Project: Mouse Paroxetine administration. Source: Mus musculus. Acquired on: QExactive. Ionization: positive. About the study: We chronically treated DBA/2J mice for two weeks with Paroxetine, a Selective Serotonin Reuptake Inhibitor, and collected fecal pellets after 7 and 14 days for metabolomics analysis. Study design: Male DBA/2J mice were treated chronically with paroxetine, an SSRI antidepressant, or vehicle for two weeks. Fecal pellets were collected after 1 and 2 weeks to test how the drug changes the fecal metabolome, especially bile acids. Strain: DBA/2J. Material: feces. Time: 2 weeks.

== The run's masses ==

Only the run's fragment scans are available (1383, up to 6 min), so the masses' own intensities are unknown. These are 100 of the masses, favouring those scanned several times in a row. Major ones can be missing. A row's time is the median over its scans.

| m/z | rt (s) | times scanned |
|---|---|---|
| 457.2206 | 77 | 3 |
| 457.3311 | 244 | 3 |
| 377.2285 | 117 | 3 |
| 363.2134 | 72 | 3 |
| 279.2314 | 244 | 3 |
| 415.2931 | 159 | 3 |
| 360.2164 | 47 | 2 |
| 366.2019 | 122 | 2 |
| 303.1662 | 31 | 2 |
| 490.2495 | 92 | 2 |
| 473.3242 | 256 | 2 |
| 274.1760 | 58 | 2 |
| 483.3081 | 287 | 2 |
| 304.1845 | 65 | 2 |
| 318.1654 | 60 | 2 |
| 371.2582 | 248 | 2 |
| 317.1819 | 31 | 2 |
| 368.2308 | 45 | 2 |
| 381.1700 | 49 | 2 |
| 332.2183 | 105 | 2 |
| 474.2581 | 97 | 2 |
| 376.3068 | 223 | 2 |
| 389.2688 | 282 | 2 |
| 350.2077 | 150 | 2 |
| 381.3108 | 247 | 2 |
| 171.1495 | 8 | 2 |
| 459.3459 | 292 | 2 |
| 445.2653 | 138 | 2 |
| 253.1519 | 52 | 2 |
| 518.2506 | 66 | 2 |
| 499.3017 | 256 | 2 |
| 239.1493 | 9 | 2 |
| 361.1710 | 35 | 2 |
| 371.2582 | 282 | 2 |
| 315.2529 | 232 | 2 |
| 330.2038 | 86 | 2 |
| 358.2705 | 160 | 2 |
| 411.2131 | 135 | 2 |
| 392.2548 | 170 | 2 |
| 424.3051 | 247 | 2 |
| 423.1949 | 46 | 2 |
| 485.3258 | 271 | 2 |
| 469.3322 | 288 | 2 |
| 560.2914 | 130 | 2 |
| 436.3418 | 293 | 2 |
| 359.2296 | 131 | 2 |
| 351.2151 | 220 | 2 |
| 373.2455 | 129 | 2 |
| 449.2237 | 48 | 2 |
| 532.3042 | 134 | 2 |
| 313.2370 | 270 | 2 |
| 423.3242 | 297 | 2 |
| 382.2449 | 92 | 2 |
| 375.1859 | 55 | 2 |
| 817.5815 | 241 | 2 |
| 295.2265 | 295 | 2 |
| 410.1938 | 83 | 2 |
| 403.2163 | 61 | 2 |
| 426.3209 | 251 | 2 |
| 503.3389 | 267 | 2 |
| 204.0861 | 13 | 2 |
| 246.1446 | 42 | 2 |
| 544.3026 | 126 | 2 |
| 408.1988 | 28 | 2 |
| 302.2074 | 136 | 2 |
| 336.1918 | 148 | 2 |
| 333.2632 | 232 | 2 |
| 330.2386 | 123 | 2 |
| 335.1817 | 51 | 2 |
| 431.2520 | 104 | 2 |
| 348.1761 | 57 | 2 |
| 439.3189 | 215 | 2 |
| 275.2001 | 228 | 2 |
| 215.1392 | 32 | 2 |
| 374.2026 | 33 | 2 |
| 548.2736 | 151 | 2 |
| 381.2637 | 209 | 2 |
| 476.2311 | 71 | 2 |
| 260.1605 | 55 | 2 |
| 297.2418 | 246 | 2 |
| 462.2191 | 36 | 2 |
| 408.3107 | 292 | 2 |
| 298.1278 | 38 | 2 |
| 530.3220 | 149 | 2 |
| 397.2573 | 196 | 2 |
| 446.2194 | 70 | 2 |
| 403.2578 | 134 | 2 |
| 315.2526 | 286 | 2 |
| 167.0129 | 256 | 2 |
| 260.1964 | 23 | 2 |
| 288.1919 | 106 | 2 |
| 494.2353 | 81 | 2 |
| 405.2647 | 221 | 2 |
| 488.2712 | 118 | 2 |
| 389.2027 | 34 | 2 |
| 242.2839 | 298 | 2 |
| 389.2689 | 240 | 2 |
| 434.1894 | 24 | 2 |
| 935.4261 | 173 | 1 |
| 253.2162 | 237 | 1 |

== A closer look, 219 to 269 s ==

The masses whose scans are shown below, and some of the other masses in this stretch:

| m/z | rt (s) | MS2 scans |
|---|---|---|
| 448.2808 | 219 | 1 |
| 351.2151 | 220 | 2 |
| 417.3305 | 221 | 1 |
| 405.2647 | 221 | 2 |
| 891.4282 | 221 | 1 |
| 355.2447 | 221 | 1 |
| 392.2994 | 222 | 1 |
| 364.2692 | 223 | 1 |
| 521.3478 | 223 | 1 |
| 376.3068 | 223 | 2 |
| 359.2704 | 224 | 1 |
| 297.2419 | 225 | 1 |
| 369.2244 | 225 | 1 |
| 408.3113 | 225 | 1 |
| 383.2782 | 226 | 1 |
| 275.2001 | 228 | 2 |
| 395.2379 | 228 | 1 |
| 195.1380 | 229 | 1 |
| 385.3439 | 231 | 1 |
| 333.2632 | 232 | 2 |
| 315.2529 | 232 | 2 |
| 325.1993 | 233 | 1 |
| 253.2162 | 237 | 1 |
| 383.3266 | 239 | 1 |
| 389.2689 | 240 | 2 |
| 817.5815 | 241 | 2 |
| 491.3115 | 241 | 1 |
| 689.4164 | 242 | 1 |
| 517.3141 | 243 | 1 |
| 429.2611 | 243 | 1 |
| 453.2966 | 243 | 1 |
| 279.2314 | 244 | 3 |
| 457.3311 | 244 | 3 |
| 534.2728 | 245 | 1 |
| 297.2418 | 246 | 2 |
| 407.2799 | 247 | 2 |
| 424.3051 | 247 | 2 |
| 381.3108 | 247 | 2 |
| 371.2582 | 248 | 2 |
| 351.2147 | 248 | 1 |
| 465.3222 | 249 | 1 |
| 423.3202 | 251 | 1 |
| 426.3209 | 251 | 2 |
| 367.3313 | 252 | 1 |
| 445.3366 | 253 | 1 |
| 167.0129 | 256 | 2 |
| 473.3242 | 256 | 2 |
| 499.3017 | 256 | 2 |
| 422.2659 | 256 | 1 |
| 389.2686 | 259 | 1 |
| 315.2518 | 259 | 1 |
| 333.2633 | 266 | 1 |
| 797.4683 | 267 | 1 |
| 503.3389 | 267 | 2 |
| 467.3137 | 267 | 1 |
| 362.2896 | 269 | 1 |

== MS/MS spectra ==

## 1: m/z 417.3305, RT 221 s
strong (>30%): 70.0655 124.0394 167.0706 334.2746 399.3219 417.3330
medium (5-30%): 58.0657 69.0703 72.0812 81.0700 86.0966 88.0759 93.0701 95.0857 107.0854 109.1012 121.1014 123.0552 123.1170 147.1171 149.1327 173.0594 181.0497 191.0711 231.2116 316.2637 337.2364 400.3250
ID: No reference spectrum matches. No confident formula. Losses from the precursor: H2O to 399.3219. Small ions: 149.1327 C11H17+, 147.1171 C11H15+, 123.1170 C9H15+, 121.1014 C9H13+, 109.1012 C8H13+, 107.0854 C8H11+, 95.0857 C7H11+, 93.0701 C7H9+, 88.0759 C4H10NO+, 86.0966 C5H12N+, 81.0700 C6H9+, 72.0812 C4H10N+, 70.0655 C4H8N+, 69.0703 C5H9+, 58.0657 C3H8N+.

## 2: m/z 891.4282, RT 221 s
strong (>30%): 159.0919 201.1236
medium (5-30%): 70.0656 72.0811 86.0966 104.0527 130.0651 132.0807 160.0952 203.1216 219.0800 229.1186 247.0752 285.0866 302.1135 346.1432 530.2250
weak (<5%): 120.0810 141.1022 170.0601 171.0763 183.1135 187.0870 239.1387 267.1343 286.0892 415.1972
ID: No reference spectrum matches. No confident formula. Small ions: 159.0919 C10H11N2+, 132.0807 C9H10N+, 130.0651 C9H8N+, 86.0966 C5H12N+, 72.0811 C4H10N+, 70.0656 C4H8N+.

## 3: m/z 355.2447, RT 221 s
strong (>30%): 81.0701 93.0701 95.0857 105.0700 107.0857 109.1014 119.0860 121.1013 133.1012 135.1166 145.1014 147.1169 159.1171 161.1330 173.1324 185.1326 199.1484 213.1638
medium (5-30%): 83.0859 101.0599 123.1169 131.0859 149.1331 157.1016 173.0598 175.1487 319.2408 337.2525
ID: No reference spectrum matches. No confident formula. Small ions: 173.1324 C13H17+, 161.1330 C12H17+, 159.1171 C12H15+, 157.1016 C12H13+, 149.1331 C11H17+, 147.1169 C11H15+, 145.1014 C11H13+, 135.1166 C10H15+, 133.1012 C10H13+, 131.0859 C10H11+, 123.1169 C9H15+, 121.1013 C9H13+, 119.0860 C9H11+, 109.1014 C8H13+, 107.0857 C8H11+, 105.0700 C8H9+, 95.0857 C7H11+, 93.0701 C7H9+, 83.0859 C6H11+, 81.0701 C6H9+.

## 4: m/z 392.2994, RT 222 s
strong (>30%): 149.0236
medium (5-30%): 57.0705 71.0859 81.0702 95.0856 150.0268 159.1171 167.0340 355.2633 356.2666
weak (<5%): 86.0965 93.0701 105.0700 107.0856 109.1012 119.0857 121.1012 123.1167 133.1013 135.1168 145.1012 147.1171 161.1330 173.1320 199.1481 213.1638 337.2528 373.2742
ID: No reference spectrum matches. No confident formula. Small ions: 159.1171 C12H15+, 95.0856 C7H11+, 81.0702 C6H9+, 71.0859 C5H11+, 57.0705 C4H9+.

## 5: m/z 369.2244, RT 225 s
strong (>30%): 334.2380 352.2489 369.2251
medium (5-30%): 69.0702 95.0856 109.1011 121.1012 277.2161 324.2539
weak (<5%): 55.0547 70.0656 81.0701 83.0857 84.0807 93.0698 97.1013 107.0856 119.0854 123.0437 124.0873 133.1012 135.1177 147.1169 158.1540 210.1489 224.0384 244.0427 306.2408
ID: Best ion formula, uncertain: C18H34NaO6+.

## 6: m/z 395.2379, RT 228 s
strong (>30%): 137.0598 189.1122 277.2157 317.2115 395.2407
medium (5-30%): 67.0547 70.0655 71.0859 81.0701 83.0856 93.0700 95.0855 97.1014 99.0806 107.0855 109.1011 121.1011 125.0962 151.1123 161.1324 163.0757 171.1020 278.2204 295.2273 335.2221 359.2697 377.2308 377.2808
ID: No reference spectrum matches. No confident formula. Small ions: 161.1324 C12H17+, 151.1123 C10H15O+, 121.1011 C9H13+, 109.1011 C8H13+, 107.0855 C8H11+, 97.1014 C7H13+, 95.0855 C7H11+, 93.0700 C7H9+, 83.0856 C6H11+, 81.0701 C6H9+, 71.0859 C5H11+, 70.0655 C4H8N+, 67.0547 C5H7+.

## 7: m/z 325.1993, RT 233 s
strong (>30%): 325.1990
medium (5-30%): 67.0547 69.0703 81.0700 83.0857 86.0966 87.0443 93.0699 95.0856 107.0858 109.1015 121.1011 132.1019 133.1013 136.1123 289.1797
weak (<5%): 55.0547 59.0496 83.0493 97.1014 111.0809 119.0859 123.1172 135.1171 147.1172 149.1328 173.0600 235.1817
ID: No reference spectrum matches. No confident formula. Losses from the precursor: 2 H2O to 289.1797. Small ions: 149.1328 C11H17+, 147.1172 C11H15+, 136.1123 C9H14N+, 135.1171 C10H15+, 133.1013 C10H13+, 123.1172 C9H15+, 121.1011 C9H13+, 119.0859 C9H11+, 111.0809 C7H11O+, 109.1015 C8H13+, 107.0858 C8H11+, 97.1014 C7H13+, 95.0856 C7H11+, 93.0699 C7H9+, 87.0443 C4H7O2+, 86.0966 C5H12N+, 83.0857 C6H11+, 81.0700 C6H9+, 69.0703 C5H9+, 67.0547 C5H7+, 59.0496 C3H7O+, 55.0547 C4H7+.

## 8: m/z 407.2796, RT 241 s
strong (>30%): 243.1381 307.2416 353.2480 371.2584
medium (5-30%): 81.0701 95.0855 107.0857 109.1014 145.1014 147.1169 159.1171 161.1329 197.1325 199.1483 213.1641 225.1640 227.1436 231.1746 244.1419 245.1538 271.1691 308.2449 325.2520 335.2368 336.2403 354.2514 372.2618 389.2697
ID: 3-alpha-7-beta-12-keto, C24H38O5, [M+H]+, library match (level 2). SMILES O=C(O)CCC(C)C1CCC2C3C(O)CC4CC(O)CCC4(C)C3CC(=O)C12C. Compound class: Steroids and steroid derivatives.
Annotated peaks:
- m/z 389.2697 C24H37O4+
- m/z 371.2584 C24H35O3+
- m/z 353.2480 C24H33O2+
- m/z 335.2368 C24H31O+
- m/z 325.2520 C23H33O+
- m/z 307.2416 C23H31+
- m/z 245.1538 C16H21O2+
- m/z 231.1746 C16H23O+
- m/z 213.1641 C16H21+
- m/z 199.1483 C15H19+
- m/z 197.1325 C15H17+
- m/z 161.1329 C12H17+
- m/z 159.1171 C12H15+
- m/z 147.1169 C11H15+
- m/z 145.1014 C11H13+
- m/z 109.1014 C8H13+
- m/z 107.0857 C8H11+
- m/z 95.0855 C7H11+
- m/z 81.0701 C6H9+

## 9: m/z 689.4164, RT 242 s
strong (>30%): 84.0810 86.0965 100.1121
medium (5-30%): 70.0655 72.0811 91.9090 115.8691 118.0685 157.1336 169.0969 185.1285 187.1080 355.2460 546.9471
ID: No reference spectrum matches. No confident formula. Small ions: 100.1121 C6H14N+, 86.0965 C5H12N+, 84.0810 C5H10N+, 72.0811 C4H10N+, 70.0655 C4H8N+.

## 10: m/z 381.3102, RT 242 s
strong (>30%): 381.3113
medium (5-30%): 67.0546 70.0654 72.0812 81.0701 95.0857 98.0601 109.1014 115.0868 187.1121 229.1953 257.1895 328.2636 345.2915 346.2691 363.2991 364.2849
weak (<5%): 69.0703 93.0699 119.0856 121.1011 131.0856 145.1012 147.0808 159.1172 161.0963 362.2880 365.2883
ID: Ion C22H41N2O3+, likely [M+H]+ of C22H40N2O3; structure open. A better scan would help confirm this. (p = 0.80).
Annotated peaks:
- m/z 381.3113 C22H41N2O3+ precursor
- m/z 364.2849 C22H38NO3+
- m/z 363.2991 C22H39N2O2+
- m/z 345.2915 C22H37N2O+
- m/z 328.2636 C22H34NO+
- m/z 187.1121 C13H15O+
- m/z 161.0963 C11H13O+
- m/z 159.1172 C12H15+
- m/z 147.0808 C10H11O+
- m/z 145.1012 C11H13+
- m/z 131.0856 C10H11+
- m/z 121.1011 C9H13+
- m/z 119.0856 C9H11+
- m/z 115.0868 C5H11N2O+
- m/z 109.1014 C8H13+
- m/z 98.0601 C5H8NO+
- m/z 95.0857 C7H11+
- m/z 93.0699 C7H9+
- m/z 81.0701 C6H9+
- m/z 72.0812 C4H10N+
- m/z 70.0654 C4H8N+
- m/z 69.0703 C5H9+
- m/z 67.0546 C5H7+

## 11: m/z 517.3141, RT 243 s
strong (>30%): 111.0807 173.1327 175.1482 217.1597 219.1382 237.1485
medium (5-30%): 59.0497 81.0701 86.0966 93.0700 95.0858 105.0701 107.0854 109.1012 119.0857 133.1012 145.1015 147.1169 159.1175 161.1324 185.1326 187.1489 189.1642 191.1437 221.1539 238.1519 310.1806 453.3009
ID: Ion C30H45O7+, likely [M+H]+ of C30H44O7; structure open. A better scan would help confirm this. (p = 0.81).
Annotated peaks:
- m/z 453.3009 C29H41O4+
- m/z 237.1485 C14H21O3+
- m/z 221.1539 C14H21O2+
- m/z 219.1382 C14H19O2+
- m/z 217.1597 C15H21O+
- m/z 191.1437 C13H19O+
- m/z 189.1642 C14H21+
- m/z 187.1489 C14H19+
- m/z 185.1326 C14H17+
- m/z 175.1482 C13H19+
- m/z 173.1327 C13H17+
- m/z 161.1324 C12H17+
- m/z 159.1175 C12H15+
- m/z 147.1169 C11H15+
- m/z 145.1015 C11H13+
- m/z 133.1012 C10H13+
- m/z 119.0857 C9H11+
- m/z 111.0807 C7H11O+
- m/z 109.1012 C8H13+
- m/z 107.0854 C8H11+
- m/z 105.0701 C8H9+
- m/z 95.0858 C7H11+
- m/z 93.0700 C7H9+
- m/z 81.0701 C6H9+
- m/z 59.0497 C3H7O+

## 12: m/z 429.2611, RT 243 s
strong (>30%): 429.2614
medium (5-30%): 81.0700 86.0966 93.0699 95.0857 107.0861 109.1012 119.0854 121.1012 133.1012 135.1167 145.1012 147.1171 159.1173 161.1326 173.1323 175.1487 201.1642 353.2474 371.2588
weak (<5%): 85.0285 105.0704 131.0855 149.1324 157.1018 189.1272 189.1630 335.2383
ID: Appears at about the same time as scan 8, and the two masses fit one molecule, C24H38O5, as [M+H]+ there and [M+Na]+ here. From this scan alone: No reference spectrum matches. No confident formula. Small ions: 173.1323 C13H17+, 161.1326 C12H17+, 159.1173 C12H15+, 157.1018 C12H13+, 149.1324 C11H17+, 147.1171 C11H15+, 145.1012 C11H13+, 135.1167 C10H15+, 133.1012 C10H13+, 131.0855 C10H11+, 121.1012 C9H13+, 119.0854 C9H11+, 109.1012 C8H13+, 107.0861 C8H11+, 105.0704 C8H9+, 95.0857 C7H11+, 93.0699 C7H9+, 86.0966 C5H12N+, 85.0285 C4H5O2+, 81.0700 C6H9+.

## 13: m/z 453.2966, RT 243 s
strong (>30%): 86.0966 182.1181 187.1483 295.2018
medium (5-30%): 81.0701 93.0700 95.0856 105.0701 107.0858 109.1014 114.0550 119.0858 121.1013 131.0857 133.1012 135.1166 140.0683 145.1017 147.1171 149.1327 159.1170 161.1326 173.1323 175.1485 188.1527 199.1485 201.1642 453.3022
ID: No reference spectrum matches. Ranked ion formulas (unconfirmed): C24H41N2O6+ 0.18. Small ions: 173.1323 C13H17+, 161.1326 C12H17+, 159.1170 C12H15+, 149.1327 C11H17+, 147.1171 C11H15+, 145.1017 C11H13+, 135.1166 C10H15+, 133.1012 C10H13+, 131.0857 C10H11+, 121.1013 C9H13+, 119.0858 C9H11+, 114.0550 C5H8NO2+, 109.1014 C8H13+, 107.0858 C8H11+, 105.0701 C8H9+, 95.0856 C7H11+, 93.0700 C7H9+, 86.0966 C5H12N+, 81.0701 C6H9+.

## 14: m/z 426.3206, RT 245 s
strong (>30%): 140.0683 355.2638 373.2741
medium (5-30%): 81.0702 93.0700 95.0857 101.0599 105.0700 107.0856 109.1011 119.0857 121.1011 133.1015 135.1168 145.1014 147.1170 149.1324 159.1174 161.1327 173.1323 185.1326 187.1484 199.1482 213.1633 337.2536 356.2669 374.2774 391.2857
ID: Ion C24H44NO5+, likely [M+NH4]+ of C24H40O5; structure open. (p = 0.82). Likely class: Steroids and steroid derivatives. A better scan would help confirm this.
Annotated peaks:
- m/z 391.2857 C24H39O4+
- m/z 373.2741 C24H37O3+
- m/z 355.2638 C24H35O2+
- m/z 337.2536 C24H33O+
- m/z 213.1633 C16H21+
- m/z 199.1482 C15H19+
- m/z 187.1484 C14H19+
- m/z 185.1326 C14H17+
- m/z 173.1323 C13H17+
- m/z 161.1327 C12H17+
- m/z 159.1174 C12H15+
- m/z 149.1324 C11H17+
- m/z 147.1170 C11H15+
- m/z 145.1014 C11H13+
- m/z 135.1168 C10H15+
- m/z 133.1015 C10H13+
- m/z 121.1011 C9H13+
- m/z 119.0857 C9H11+
- m/z 109.1011 C8H13+
- m/z 107.0856 C8H11+
- m/z 105.0700 C8H9+
- m/z 101.0599 C5H9O2+
- m/z 95.0857 C7H11+
- m/z 93.0700 C7H9+
- m/z 81.0702 C6H9+

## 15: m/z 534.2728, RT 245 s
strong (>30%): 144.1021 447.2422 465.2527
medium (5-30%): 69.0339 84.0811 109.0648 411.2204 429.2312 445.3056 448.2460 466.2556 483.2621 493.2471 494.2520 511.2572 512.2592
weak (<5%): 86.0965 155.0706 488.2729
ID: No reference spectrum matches. Ranked ion formulas (unconfirmed): C25H44NO9S+ 0.18. Small ions: 84.0811 C5H10N+, 69.0339 C4H5O+.

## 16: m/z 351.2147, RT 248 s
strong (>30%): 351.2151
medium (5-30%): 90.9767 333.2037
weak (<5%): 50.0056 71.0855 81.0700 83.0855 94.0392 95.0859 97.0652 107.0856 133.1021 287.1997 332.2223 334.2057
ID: Best ion formula, uncertain: C18H32NaO5+. (p = 0.54).
Annotated peaks:
- m/z 351.2151 C18H32NaO5+ precursor
- m/z 333.2037 C18H30NaO4+
- m/z 287.1997 C17H28NaO2+
- m/z 133.1021 C10H13+
- m/z 107.0856 C8H11+
- m/z 97.0652 C6H9O+
- m/z 95.0859 C7H11+
- m/z 83.0855 C6H11+
- m/z 81.0700 C6H9+
- m/z 71.0855 C5H11+

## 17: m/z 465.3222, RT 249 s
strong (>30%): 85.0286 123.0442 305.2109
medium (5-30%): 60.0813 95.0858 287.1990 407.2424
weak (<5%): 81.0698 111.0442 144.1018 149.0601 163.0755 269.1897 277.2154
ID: Best ion formula, uncertain: C27H45O6+. (p = 0.54).
Possible structures for C27H44O6 [M+H]+ (probability):
- atroviolacegenin, CC1C2C(CC3C4CC(O)C5CC(O)C(O)CC5(C)C4CCC32C)OC12CCC(CO)CO2: 11%
- not listed: 89%
Annotated peaks:
- m/z 407.2424 C23H35O6+
- m/z 305.2109 C19H29O3+
- m/z 123.0442 C7H7O2+
- m/z 95.0858 C7H11+
- m/z 85.0286 C4H5O2+

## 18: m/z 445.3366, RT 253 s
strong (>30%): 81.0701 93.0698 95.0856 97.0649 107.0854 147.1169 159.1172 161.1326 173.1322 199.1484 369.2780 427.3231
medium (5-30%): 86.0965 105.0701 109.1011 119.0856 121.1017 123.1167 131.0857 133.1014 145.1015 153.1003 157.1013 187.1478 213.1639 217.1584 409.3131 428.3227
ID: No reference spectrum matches. No confident formula. Small ions: 173.1322 C13H17+, 161.1326 C12H17+, 159.1172 C12H15+, 157.1013 C12H13+, 147.1169 C11H15+, 145.1015 C11H13+, 133.1014 C10H13+, 131.0857 C10H11+, 123.1167 C9H15+, 121.1017 C9H13+, 119.0856 C9H11+, 109.1011 C8H13+, 107.0854 C8H11+, 105.0701 C8H9+, 95.0856 C7H11+, 93.0698 C7H9+, 86.0965 C5H12N+, 81.0701 C6H9+.

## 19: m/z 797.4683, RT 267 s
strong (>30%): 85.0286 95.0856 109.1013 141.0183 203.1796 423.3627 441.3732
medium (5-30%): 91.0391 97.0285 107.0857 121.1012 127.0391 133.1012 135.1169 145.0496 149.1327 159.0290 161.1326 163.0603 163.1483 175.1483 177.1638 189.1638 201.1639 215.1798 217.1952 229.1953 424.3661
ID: [M+H]+ of C42H68O14; a weak lead is Soyasaponin III, CC1(C)CC(O)C2(C)CCC3(C)C(=CCC4C5(C)CCC(OC6OC(C(=O)O)C(O)C(O)C6OC6OC(CO)C(O)C(O)C6O)C(C)(CO)C5CCC43C)C2C1 or something close to it. (p = 0.52).
Possible structures for C42H68O14 [M+H]+ (probability):
- Soyasaponin III, CC1(C)CC(O)C2(C)CCC3(C)C(=CCC4C5(C)CCC(OC6OC(C(=O)O)C(O)C(O)C6OC6OC(CO)C(O)C(O)C6O)C(C)(CO)C5CCC43C)C2C1: 29%
- not listed: 71%
Annotated peaks:
- m/z 441.3732 C30H49O2+
- m/z 423.3627 C30H47O+
- m/z 229.1953 C17H25+
- m/z 217.1952 C16H25+
- m/z 215.1798 C16H23+
- m/z 203.1796 C15H23+
- m/z 201.1639 C15H21+
- m/z 189.1638 C14H21+
- m/z 177.1638 C13H21+
- m/z 175.1483 C13H19+
- m/z 163.1483 C12H19+
- m/z 163.0603 C6H11O5+
- m/z 161.1326 C12H17+
- m/z 159.0290 C6H7O5+
- m/z 149.1327 C11H17+
- m/z 145.0496 C6H9O4+
- m/z 141.0183 C6H5O4+
- m/z 135.1169 C10H15+
- m/z 133.1012 C10H13+
- m/z 127.0391 C6H7O3+
- m/z 121.1012 C9H13+
- m/z 109.1013 C8H13+
- m/z 107.0857 C8H11+
- m/z 97.0285 C5H5O2+
- m/z 95.0856 C7H11+
- m/z 91.0391 C3H7O3+
- m/z 85.0286 C4H5O2+

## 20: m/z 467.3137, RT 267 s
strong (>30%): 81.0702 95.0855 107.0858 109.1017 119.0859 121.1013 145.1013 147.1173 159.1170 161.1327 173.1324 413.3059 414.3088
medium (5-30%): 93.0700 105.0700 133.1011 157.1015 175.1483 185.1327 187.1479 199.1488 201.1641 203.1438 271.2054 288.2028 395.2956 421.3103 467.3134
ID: Best ion formula, uncertain: C30H43O4+. (p = 0.59).
Annotated peaks:
- m/z 467.3134 C30H43O4+ precursor
- m/z 421.3103 C29H41O2+
- m/z 413.3059 C27H41O3+
- m/z 395.2956 C27H39O2+
- m/z 271.2054 C19H27O+
- m/z 203.1438 C14H19O+
- m/z 201.1641 C15H21+
- m/z 199.1488 C15H19+
- m/z 187.1479 C14H19+
- m/z 185.1327 C14H17+
- m/z 175.1483 C13H19+
- m/z 173.1324 C13H17+
- m/z 161.1327 C12H17+
- m/z 159.1170 C12H15+
- m/z 157.1015 C12H13+
- m/z 147.1173 C11H15+
- m/z 145.1013 C11H13+
- m/z 133.1011 C10H13+
- m/z 121.1013 C9H13+
- m/z 119.0859 C9H11+
- m/z 109.1017 C8H13+
- m/z 107.0858 C8H11+
- m/z 105.0700 C8H9+
- m/z 95.0855 C7H11+
- m/z 93.0700 C7H9+
- m/z 81.0702 C6H9+

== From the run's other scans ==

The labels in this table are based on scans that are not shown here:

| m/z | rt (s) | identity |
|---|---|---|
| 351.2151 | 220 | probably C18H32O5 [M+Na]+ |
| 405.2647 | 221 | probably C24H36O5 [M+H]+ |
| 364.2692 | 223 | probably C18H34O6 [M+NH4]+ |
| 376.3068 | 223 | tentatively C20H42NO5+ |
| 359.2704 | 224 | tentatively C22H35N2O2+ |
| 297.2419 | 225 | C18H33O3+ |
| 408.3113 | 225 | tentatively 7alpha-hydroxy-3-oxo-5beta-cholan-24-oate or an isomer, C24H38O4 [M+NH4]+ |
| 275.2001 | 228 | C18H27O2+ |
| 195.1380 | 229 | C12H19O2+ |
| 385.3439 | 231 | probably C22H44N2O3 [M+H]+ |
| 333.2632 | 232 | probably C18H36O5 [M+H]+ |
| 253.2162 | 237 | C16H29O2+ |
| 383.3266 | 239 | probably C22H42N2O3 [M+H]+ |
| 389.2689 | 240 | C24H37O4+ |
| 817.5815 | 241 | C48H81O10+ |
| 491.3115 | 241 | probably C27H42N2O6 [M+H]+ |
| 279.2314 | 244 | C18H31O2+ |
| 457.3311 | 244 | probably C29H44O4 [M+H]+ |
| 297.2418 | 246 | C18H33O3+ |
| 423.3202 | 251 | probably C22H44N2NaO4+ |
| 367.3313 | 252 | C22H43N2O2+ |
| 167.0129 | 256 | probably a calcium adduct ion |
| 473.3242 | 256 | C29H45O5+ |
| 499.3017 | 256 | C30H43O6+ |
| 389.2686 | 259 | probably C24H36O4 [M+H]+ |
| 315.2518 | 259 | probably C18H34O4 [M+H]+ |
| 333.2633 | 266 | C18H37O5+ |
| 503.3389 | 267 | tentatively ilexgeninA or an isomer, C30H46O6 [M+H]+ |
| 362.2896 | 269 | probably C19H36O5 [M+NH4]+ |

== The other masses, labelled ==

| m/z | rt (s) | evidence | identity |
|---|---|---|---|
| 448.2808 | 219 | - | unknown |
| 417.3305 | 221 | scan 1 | unknown |
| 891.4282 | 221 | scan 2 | unknown |
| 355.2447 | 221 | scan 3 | unknown |
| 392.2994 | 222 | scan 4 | unknown |
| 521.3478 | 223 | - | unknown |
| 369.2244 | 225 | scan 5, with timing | probably [M+Na]+ of the molecule that gives 364.2692 (C18H34O6) |
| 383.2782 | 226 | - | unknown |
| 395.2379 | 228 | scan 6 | unknown |
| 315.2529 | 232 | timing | probably [M+H-H2O]+ of the molecule that gives 333.2632 (C18H36O5) |
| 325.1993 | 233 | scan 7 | unknown |
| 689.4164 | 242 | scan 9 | unknown |
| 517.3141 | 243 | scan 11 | probably C30H44O7 [M+H]+ |
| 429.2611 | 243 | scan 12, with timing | probably [M+Na]+ of the molecule that gives 407.2799 (putatively 3-alpha-7-beta-12-keto) |
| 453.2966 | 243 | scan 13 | unknown |
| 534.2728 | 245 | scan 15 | unknown |
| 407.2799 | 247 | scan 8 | putatively 3-alpha-7-beta-12-keto, C24H38O5 [M+H]+ |
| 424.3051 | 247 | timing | probably [M+NH4]+ of the molecule that gives 407.2799 (putatively 3-alpha-7-beta-12-keto) |
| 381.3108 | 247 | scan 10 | probably C22H40N2O3 [M+H]+ |
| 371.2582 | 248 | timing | probably [M+H-2H2O]+ of the molecule that gives 407.2799 (putatively 3-alpha-7-beta-12-keto) |
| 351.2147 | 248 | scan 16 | tentatively C18H32NaO5+ |
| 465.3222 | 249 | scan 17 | tentatively C27H45O6+ |
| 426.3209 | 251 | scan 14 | probably C24H40O5 [M+NH4]+ |
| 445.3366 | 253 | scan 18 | unknown |
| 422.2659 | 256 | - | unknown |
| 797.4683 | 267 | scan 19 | tentatively Soyasaponin III or an isomer, C42H68O14 [M+H]+ |
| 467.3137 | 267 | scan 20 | tentatively C30H43O4+ |

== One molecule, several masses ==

- At 223 s, 2 masses probably come from one molecule, C18H34O6: 364.2692 [M+NH4]+ and 369.2244 [M+Na]+.
- At 232 s, 2 masses probably come from one molecule, C18H36O5: 333.2632 [M+H]+ and 315.2529 [M+H-H2O]+.
- At 247 s, 4 masses probably come from one molecule, putatively 3-alpha-7-beta-12-keto (C24H38O5): 407.2799 [M+H]+, 429.2611 [M+Na]+, 424.3051 [M+NH4]+ and 371.2582 [M+H-2H2O]+.